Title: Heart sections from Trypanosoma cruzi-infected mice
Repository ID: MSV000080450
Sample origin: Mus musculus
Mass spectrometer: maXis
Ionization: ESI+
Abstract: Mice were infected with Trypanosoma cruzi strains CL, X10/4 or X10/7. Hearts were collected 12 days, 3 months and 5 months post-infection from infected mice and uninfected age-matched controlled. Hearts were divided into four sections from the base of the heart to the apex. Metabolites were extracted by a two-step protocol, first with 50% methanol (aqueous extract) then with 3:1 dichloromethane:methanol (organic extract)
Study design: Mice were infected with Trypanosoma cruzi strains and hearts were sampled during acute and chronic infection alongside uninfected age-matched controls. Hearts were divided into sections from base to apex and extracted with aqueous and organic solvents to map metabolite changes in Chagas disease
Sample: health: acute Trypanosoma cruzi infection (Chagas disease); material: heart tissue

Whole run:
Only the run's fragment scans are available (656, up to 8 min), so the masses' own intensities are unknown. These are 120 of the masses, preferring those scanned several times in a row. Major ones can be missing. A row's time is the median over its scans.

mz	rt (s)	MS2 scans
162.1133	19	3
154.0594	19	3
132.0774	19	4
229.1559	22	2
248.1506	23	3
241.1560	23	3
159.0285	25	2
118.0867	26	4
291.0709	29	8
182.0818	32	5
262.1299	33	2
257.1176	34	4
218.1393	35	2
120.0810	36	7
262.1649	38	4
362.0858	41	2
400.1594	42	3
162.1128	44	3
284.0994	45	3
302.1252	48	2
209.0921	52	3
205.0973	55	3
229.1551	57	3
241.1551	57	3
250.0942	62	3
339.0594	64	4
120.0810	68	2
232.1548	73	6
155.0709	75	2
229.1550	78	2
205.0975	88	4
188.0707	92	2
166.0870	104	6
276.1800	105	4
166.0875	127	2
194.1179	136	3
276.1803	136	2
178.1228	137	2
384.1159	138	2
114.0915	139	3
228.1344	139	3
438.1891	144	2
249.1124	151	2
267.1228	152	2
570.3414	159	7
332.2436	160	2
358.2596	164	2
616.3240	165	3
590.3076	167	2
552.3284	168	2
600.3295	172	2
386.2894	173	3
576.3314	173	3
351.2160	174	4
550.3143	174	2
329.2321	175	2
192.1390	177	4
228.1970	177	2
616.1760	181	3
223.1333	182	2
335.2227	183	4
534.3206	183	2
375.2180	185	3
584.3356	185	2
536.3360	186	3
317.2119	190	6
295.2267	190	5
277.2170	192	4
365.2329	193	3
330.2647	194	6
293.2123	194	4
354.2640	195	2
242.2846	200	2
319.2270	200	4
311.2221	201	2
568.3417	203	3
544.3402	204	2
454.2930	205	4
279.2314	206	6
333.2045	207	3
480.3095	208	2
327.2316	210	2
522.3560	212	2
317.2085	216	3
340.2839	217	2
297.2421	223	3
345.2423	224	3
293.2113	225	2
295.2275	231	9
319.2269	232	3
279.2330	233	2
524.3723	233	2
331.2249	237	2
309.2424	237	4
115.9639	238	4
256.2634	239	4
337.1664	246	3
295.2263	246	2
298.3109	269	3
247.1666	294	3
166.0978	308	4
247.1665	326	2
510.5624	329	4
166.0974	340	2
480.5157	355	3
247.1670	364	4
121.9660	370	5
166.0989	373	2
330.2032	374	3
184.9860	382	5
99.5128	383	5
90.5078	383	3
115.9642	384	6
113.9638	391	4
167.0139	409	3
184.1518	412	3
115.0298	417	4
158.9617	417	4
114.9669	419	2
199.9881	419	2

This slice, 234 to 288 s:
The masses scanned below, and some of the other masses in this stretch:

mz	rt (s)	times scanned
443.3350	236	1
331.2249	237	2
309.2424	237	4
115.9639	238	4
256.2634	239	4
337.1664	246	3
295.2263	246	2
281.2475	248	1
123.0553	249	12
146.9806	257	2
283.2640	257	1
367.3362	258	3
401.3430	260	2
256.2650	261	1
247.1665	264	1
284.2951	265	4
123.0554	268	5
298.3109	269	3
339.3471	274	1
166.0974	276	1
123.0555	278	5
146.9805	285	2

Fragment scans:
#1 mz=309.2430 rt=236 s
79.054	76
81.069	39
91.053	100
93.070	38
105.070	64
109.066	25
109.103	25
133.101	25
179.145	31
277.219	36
Neutral losses: CH4O to 277.219. Tentative formulas, best first: C19H33O3+, score 0.73. Assuming C19H33O3+: peaks explained: 277.219 C18H29O2+, 179.145 C12H19O+, 133.101 C10H13+, 109.103 C8H13+, 109.066 C7H9O+, 105.070 C8H9+, 93.070 C7H9+, 91.053 C7H7+, 81.069 C6H9+, 79.054 C6H7+.

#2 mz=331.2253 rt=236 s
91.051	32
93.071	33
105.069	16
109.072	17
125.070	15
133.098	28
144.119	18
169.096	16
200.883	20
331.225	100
Best ion formula, uncertain: C21H31O3+. This scan alone may not settle the call. Much of the strong signal is not assigned to this ion.

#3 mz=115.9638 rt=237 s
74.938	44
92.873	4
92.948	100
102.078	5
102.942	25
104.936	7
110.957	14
Likely inorganic or metal-containing ion.

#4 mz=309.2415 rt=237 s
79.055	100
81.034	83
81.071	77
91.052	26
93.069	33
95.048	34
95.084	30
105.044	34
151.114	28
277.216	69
The ion is C19H33O3+. Likely class: Fatty Acyls.
Assigned peaks:
- 79.055: C6H7+
- 81.034: C5H5O+
- 81.071: C6H9+
- 93.069: C7H9+
- 95.048: C6H7O+
- 277.216: C18H29O2+

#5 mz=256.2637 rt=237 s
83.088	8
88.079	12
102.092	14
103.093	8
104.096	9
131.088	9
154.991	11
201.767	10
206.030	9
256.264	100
Ion C16H34NO+, likely [M+H]+ of C16H33NO; structure open.

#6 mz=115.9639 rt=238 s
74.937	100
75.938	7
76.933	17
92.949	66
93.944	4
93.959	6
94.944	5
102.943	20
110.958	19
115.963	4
Likely inorganic or metal-containing ion.

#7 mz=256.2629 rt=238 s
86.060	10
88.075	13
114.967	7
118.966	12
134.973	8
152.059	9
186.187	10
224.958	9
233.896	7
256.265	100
Best ion formula, uncertain: C16H34NO+.

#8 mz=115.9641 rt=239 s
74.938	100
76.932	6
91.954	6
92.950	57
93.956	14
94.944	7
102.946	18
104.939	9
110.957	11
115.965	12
Likely inorganic or metal-containing ion.

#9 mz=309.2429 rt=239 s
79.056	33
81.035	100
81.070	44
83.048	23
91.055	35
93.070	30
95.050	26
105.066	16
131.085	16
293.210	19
Best ion formula, uncertain: C19H33O3+.
Assigned peaks:
- 79.056: C6H7+
- 81.035: C5H5O+
- 81.070: C6H9+
- 83.048: C5H7O+
- 91.055: C7H7+
- 93.070: C7H9+
- 95.050: C6H7O+
- 131.085: C10H11+
- 293.210: C18H29O3+

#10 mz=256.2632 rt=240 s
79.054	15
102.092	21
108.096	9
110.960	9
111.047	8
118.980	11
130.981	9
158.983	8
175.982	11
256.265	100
The ion is C16H34NO+. This scan alone may not settle the call.

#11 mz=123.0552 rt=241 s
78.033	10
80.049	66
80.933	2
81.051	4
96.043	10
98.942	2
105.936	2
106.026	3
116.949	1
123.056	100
Likely Nicotinamide, NC(=O)c1cccnc1 (C6H6N2O, [M+H]+). Likely class: Pyridines and derivatives.
Chance of each structure for C6H6N2O [M+H]+:
- Nicotinamide, NC(=O)c1cccnc1 (0.89)
- other (0.11)
Assigned peaks:
- 78.033: C5H4N+
- 80.049: C5H6N+
- 96.043: C5H6NO+
- 123.056: precursor

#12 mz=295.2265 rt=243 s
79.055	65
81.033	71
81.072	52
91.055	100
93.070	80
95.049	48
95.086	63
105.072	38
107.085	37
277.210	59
The ion is C18H31O3+.
Assigned peaks:
- 79.055: C6H7+
- 81.033: C5H5O+
- 91.055: C7H7+
- 93.070: C7H9+
- 95.049: C6H7O+
- 95.086: C7H11+
- 105.072: C8H9+
- 107.085: C8H11+

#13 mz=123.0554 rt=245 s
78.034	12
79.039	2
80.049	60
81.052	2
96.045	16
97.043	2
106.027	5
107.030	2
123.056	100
Likely Nicotinamide, NC(=O)c1cccnc1 (C6H6N2O, [M+H]+). Likely class: Pyridines and derivatives.
Chance of each structure for C6H6N2O [M+H]+:
- Nicotinamide, NC(=O)c1cccnc1 (0.90)
- other (0.10)
Assigned peaks:
- 78.034: C5H4N+
- 80.049: C5H6N+
- 96.045: C5H6NO+
- 106.027: C6H4NO+
- 123.056: precursor

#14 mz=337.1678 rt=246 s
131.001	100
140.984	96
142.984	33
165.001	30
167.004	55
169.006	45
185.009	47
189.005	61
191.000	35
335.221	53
Likely metal adduct ion. This scan alone may not settle the call.

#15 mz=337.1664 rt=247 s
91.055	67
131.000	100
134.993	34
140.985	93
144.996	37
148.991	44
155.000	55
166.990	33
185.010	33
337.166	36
Likely metal adduct ion. This scan alone may not settle the call.

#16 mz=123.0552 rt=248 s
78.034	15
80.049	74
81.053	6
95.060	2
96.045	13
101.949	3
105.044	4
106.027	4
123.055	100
Likely Nicotinamide, NC(=O)c1cccnc1 (C6H6N2O, [M+H]+). Likely class: Pyridines and derivatives.
Chance of each structure for C6H6N2O [M+H]+:
- Nicotinamide, NC(=O)c1cccnc1 (0.90)
- other (0.10)
Assigned peaks:
- 78.034: C5H4N+
- 80.049: C5H6N+
- 96.045: C5H6NO+
- 105.044: C6H5N2+
- 106.027: C6H4NO+
- 123.055: precursor

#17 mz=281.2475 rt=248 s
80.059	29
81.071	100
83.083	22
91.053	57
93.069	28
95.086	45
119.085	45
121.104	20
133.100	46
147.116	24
The ion is C18H33O2+.
Assigned peaks:
- 81.071: C6H9+
- 91.053: C7H7+
- 93.069: C7H9+
- 95.086: C7H11+
- 119.085: C9H11+
- 133.100: C10H13+
- 147.116: C11H15+

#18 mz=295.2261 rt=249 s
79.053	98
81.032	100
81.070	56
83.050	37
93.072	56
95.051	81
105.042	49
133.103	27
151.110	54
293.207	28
The ion is C18H31O3+.

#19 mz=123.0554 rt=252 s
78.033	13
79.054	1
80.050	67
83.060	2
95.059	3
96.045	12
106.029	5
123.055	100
Likely Nicotinamide, NC(=O)c1cccnc1 (C6H6N2O, [M+H]+). Likely class: Pyridines and derivatives.
Chance of each structure for C6H6N2O [M+H]+:
- Nicotinamide, NC(=O)c1cccnc1 (0.90)
- other (0.10)
Assigned peaks:
- 78.033: C5H4N+
- 80.050: C5H6N+
- 95.059: C5H7N2+
- 96.045: C5H6NO+
- 106.029: C6H4NO+
- 123.055: precursor

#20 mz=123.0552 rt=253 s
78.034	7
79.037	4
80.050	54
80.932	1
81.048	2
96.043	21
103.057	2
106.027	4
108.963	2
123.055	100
Likely Nicotinamide, NC(=O)c1cccnc1 (C6H6N2O, [M+H]+). Likely class: Pyridines and derivatives.
Chance of each structure for C6H6N2O [M+H]+:
- Nicotinamide, NC(=O)c1cccnc1 (0.89)
- other (0.11)
Assigned peaks:
- 78.034: C5H4N+
- 80.050: C5H6N+
- 96.043: C5H6NO+
- 123.055: precursor

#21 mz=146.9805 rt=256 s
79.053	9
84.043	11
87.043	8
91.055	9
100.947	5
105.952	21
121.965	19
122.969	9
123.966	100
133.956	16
Likely inorganic or metal-containing ion.

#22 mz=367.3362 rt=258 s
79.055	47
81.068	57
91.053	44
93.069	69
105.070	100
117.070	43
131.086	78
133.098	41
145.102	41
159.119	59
Best ion formula, uncertain: C27H43+. Likely class: Steroids and steroid derivatives.
Chance of each structure:
- CC(C)CCCC(C)C1CC=C2C3=C(CCC21C)C1(C)CC=CCC1CC3 as [M+H]+ (0.05)
- CC(C)=CCCC(C)C1CC=C2C3=C(CCC21C)C1(C)CCCCC1CC3 as [M+H]+ (0.04)
- 4beta-hydroxy-cholesterol (LMST01010014), CC(C)CCCC(C)C1CCC2C3CC=C4C(O)C(O)CCC4(C)C3CCC12C as [M+H-2H2O]+ (0.04)
- other (0.87)
Assigned peaks:
- 79.055: C6H7+
- 91.053: C7H7+
- 93.069: C7H9+
- 105.070: C8H9+
- 117.070: C9H9+
- 131.086: C10H11+
- 145.102: C11H13+
- 159.119: C12H15+

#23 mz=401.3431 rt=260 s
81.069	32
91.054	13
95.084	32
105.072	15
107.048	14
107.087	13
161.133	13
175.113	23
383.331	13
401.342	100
Ion C27H45O2+, likely [M+H]+ of C27H44O2; structure open. Likely class: Steroids and steroid derivatives.
Chance of each structure for C27H44O2 [M+H]+:
- 7-Oxocholesterol, CC(C)CCCC(C)C1CCC2C3C(=O)C=C4CC(O)CCC4(C)C3CCC12C (0.39)
- 7-Dehydrocholesterol 5,6-oxide, CC(C)CCCC(C)C1CCC2C3=CC4OC45CC(O)CCC5(C)C3CCC21C (0.10)
- C=C1CC(O)C(O)CC1=CC=C1CCCC2(C)C1CCC2C(C)CCCC(C)C (0.09)
- CCC(CCC(C)C1CCC2C1CCC1C3CCC(O)CC3=CC(=O)C12)C(C)C (0.05)
- 5.alpha.Cholest-7-ene-3.beta.ol-6-one, CC(C)CCCC(C)C1CCC2C3=CC(=O)C4CC(O)CCC4(C)C3CCC21C (0.05)
- other (0.32)
Assigned peaks:
- 81.069: C6H9+
- 91.054: C7H7+
- 95.084: C7H11+
- 107.048: C7H7O+
- 107.087: C8H11+
- 161.133: C12H17+
- 175.113: C12H15O+
- 383.331: C27H43O+
- 401.342: precursor

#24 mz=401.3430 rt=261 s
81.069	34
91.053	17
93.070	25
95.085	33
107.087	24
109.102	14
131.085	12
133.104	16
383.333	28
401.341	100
The ion is C27H45O2+.
Assigned peaks:
- 81.069: C6H9+
- 91.053: C7H7+
- 93.070: C7H9+
- 95.085: C7H11+
- 107.087: C8H11+
- 109.102: C8H13+
- 131.085: C10H11+
- 383.333: C27H43O+
- 401.341: precursor

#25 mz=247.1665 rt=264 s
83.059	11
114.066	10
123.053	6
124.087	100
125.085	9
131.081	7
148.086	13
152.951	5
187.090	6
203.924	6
The ion is C12H19N6+.
Assigned peaks:
- 83.059: C4H7N2+
- 124.087: C6H10N3+
- 148.086: C8H10N3+

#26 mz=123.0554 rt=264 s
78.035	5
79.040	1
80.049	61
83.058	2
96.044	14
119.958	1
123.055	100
Likely Nicotinamide, NC(=O)c1cccnc1 (C6H6N2O, [M+H]+). Likely class: Pyridines and derivatives.
Chance of each structure for C6H6N2O [M+H]+:
- Nicotinamide, NC(=O)c1cccnc1 (0.90)
- other (0.10)
Assigned peaks:
- 78.035: C5H4N+
- 80.049: C5H6N+
- 96.044: C5H6NO+
- 123.055: precursor

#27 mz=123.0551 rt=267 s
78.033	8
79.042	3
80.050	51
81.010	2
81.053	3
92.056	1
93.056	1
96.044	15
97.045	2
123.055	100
Likely Nicotinamide, NC(=O)c1cccnc1 (C6H6N2O, [M+H]+). Likely class: Pyridines and derivatives.
Chance of each structure for C6H6N2O [M+H]+:
- Nicotinamide, NC(=O)c1cccnc1 (0.78)
- other (0.22)
Assigned peaks:
- 78.033: C5H4N+
- 80.050: C5H6N+
- 96.044: C5H6NO+
- 123.055: precursor

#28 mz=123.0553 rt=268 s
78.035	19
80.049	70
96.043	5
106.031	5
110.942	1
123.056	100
Likely Nicotinamide, NC(=O)c1cccnc1 (C6H6N2O, [M+H]+). Likely class: Pyridines and derivatives.
Chance of each structure for C6H6N2O [M+H]+:
- Nicotinamide, NC(=O)c1cccnc1 (0.89)
- other (0.11)
Assigned peaks:
- 78.035: C5H4N+
- 80.049: C5H6N+
- 96.043: C5H6NO+
- 123.056: precursor

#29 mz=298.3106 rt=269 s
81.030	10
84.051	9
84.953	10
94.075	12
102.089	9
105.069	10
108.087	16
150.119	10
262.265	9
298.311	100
Best ion formula, uncertain: C19H40NO+. This scan alone may not settle the call.

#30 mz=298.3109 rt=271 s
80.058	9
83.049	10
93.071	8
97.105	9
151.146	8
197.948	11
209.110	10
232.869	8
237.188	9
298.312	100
Best ion formula, uncertain: C19H40NO+. This scan alone may not settle the call.

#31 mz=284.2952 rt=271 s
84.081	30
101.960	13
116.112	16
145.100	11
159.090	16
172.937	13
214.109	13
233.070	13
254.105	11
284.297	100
The ion is C18H38NO+. Much of the strong signal is not assigned to this ion.

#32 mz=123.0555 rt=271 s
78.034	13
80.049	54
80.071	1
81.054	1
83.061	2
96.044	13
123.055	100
Likely Nicotinamide, NC(=O)c1cccnc1 (C6H6N2O, [M+H]+). Likely class: Pyridines and derivatives.
Chance of each structure for C6H6N2O [M+H]+:
- Nicotinamide, NC(=O)c1cccnc1 (0.90)
- other (0.10)
Assigned peaks:
- 78.034: C5H4N+
- 80.049: C5H6N+
- 96.044: C5H6NO+
- 123.055: precursor

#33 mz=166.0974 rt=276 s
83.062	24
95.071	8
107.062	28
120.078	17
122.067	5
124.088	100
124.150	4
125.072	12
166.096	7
Ion C8H12N3O+, likely [M+H]+ of C8H11N3O; structure open.
Assigned peaks:
- 83.062: C4H7N2+
- 107.062: C6H7N2+
- 124.088: C6H10N3+
- 125.072: C6H9N2O+
- 166.096: precursor

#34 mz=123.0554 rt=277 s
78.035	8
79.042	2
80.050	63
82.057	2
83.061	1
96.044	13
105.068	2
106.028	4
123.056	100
Likely Nicotinamide, NC(=O)c1cccnc1 (C6H6N2O, [M+H]+). Likely class: Pyridines and derivatives.
Chance of each structure for C6H6N2O [M+H]+:
- Nicotinamide, NC(=O)c1cccnc1 (0.90)
- other (0.10)
Assigned peaks:
- 78.035: C5H4N+
- 80.050: C5H6N+
- 96.044: C5H6NO+
- 106.028: C6H4NO+
- 123.056: precursor

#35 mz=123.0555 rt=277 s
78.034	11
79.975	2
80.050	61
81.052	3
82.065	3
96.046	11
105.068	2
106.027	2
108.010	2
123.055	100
Likely Nicotinamide, NC(=O)c1cccnc1 (C6H6N2O, [M+H]+). Likely class: Pyridines and derivatives.
Chance of each structure for C6H6N2O [M+H]+:
- Nicotinamide, NC(=O)c1cccnc1 (0.89)
- other (0.11)
Assigned peaks:
- 78.034: C5H4N+
- 80.050: C5H6N+
- 96.046: C5H6NO+
- 123.055: precursor

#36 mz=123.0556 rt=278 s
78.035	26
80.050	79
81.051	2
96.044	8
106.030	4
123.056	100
Likely Nicotinamide, NC(=O)c1cccnc1 (C6H6N2O, [M+H]+). Likely class: Pyridines and derivatives.
Chance of each structure for C6H6N2O [M+H]+:
- Nicotinamide, NC(=O)c1cccnc1 (0.90)
- other (0.10)
Assigned peaks:
- 78.035: C5H4N+
- 80.050: C5H6N+
- 96.044: C5H6NO+
- 106.030: C6H4NO+
- 123.056: precursor

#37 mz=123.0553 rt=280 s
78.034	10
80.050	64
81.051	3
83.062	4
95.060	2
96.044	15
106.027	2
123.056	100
Likely Nicotinamide, NC(=O)c1cccnc1 (C6H6N2O, [M+H]+). Likely class: Pyridines and derivatives.
Chance of each structure for C6H6N2O [M+H]+:
- Nicotinamide, NC(=O)c1cccnc1 (0.90)
- other (0.10)
Assigned peaks:
- 78.034: C5H4N+
- 80.050: C5H6N+
- 96.044: C5H6NO+
- 123.056: precursor

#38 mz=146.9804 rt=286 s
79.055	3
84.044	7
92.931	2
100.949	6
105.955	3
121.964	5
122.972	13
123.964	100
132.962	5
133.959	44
Likely inorganic or metal-containing ion.

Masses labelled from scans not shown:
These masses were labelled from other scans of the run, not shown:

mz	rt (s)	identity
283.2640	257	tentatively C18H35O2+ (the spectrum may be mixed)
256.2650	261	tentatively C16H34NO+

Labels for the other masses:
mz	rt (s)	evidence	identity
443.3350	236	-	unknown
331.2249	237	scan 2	tentatively C21H31O3+ (the spectrum may be mixed)
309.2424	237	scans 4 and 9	C19H33O3+
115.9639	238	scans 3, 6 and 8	probably an inorganic or metal-containing ion
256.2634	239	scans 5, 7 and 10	probably C16H33NO [M+H]+
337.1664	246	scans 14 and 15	probably a metal adduct ion
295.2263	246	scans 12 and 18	C18H31O3+
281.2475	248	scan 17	C18H33O2+
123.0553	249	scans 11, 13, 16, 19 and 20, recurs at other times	likely Nicotinamide, C6H6N2O [M+H]+ (perhaps background, or a peak's tail)
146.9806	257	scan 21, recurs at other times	probably an inorganic or metal-containing ion (perhaps background, or a peak's tail)
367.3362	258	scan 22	tentatively C27H43+
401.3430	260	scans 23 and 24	probably C27H44O2 [M+H]+
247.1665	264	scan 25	C12H19N6+
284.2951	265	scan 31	probably C18H38NO+ (the spectrum may be mixed)
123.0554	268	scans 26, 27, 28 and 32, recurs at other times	likely Nicotinamide, C6H6N2O [M+H]+ (perhaps background, or a peak's tail)
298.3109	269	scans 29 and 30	tentatively C19H40NO+
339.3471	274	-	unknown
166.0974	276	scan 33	probably C8H11N3O [M+H]+
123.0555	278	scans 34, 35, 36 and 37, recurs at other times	likely Nicotinamide, C6H6N2O [M+H]+ (perhaps background, or a peak's tail)
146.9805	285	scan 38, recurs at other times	probably an inorganic or metal-containing ion (perhaps background, or a peak's tail)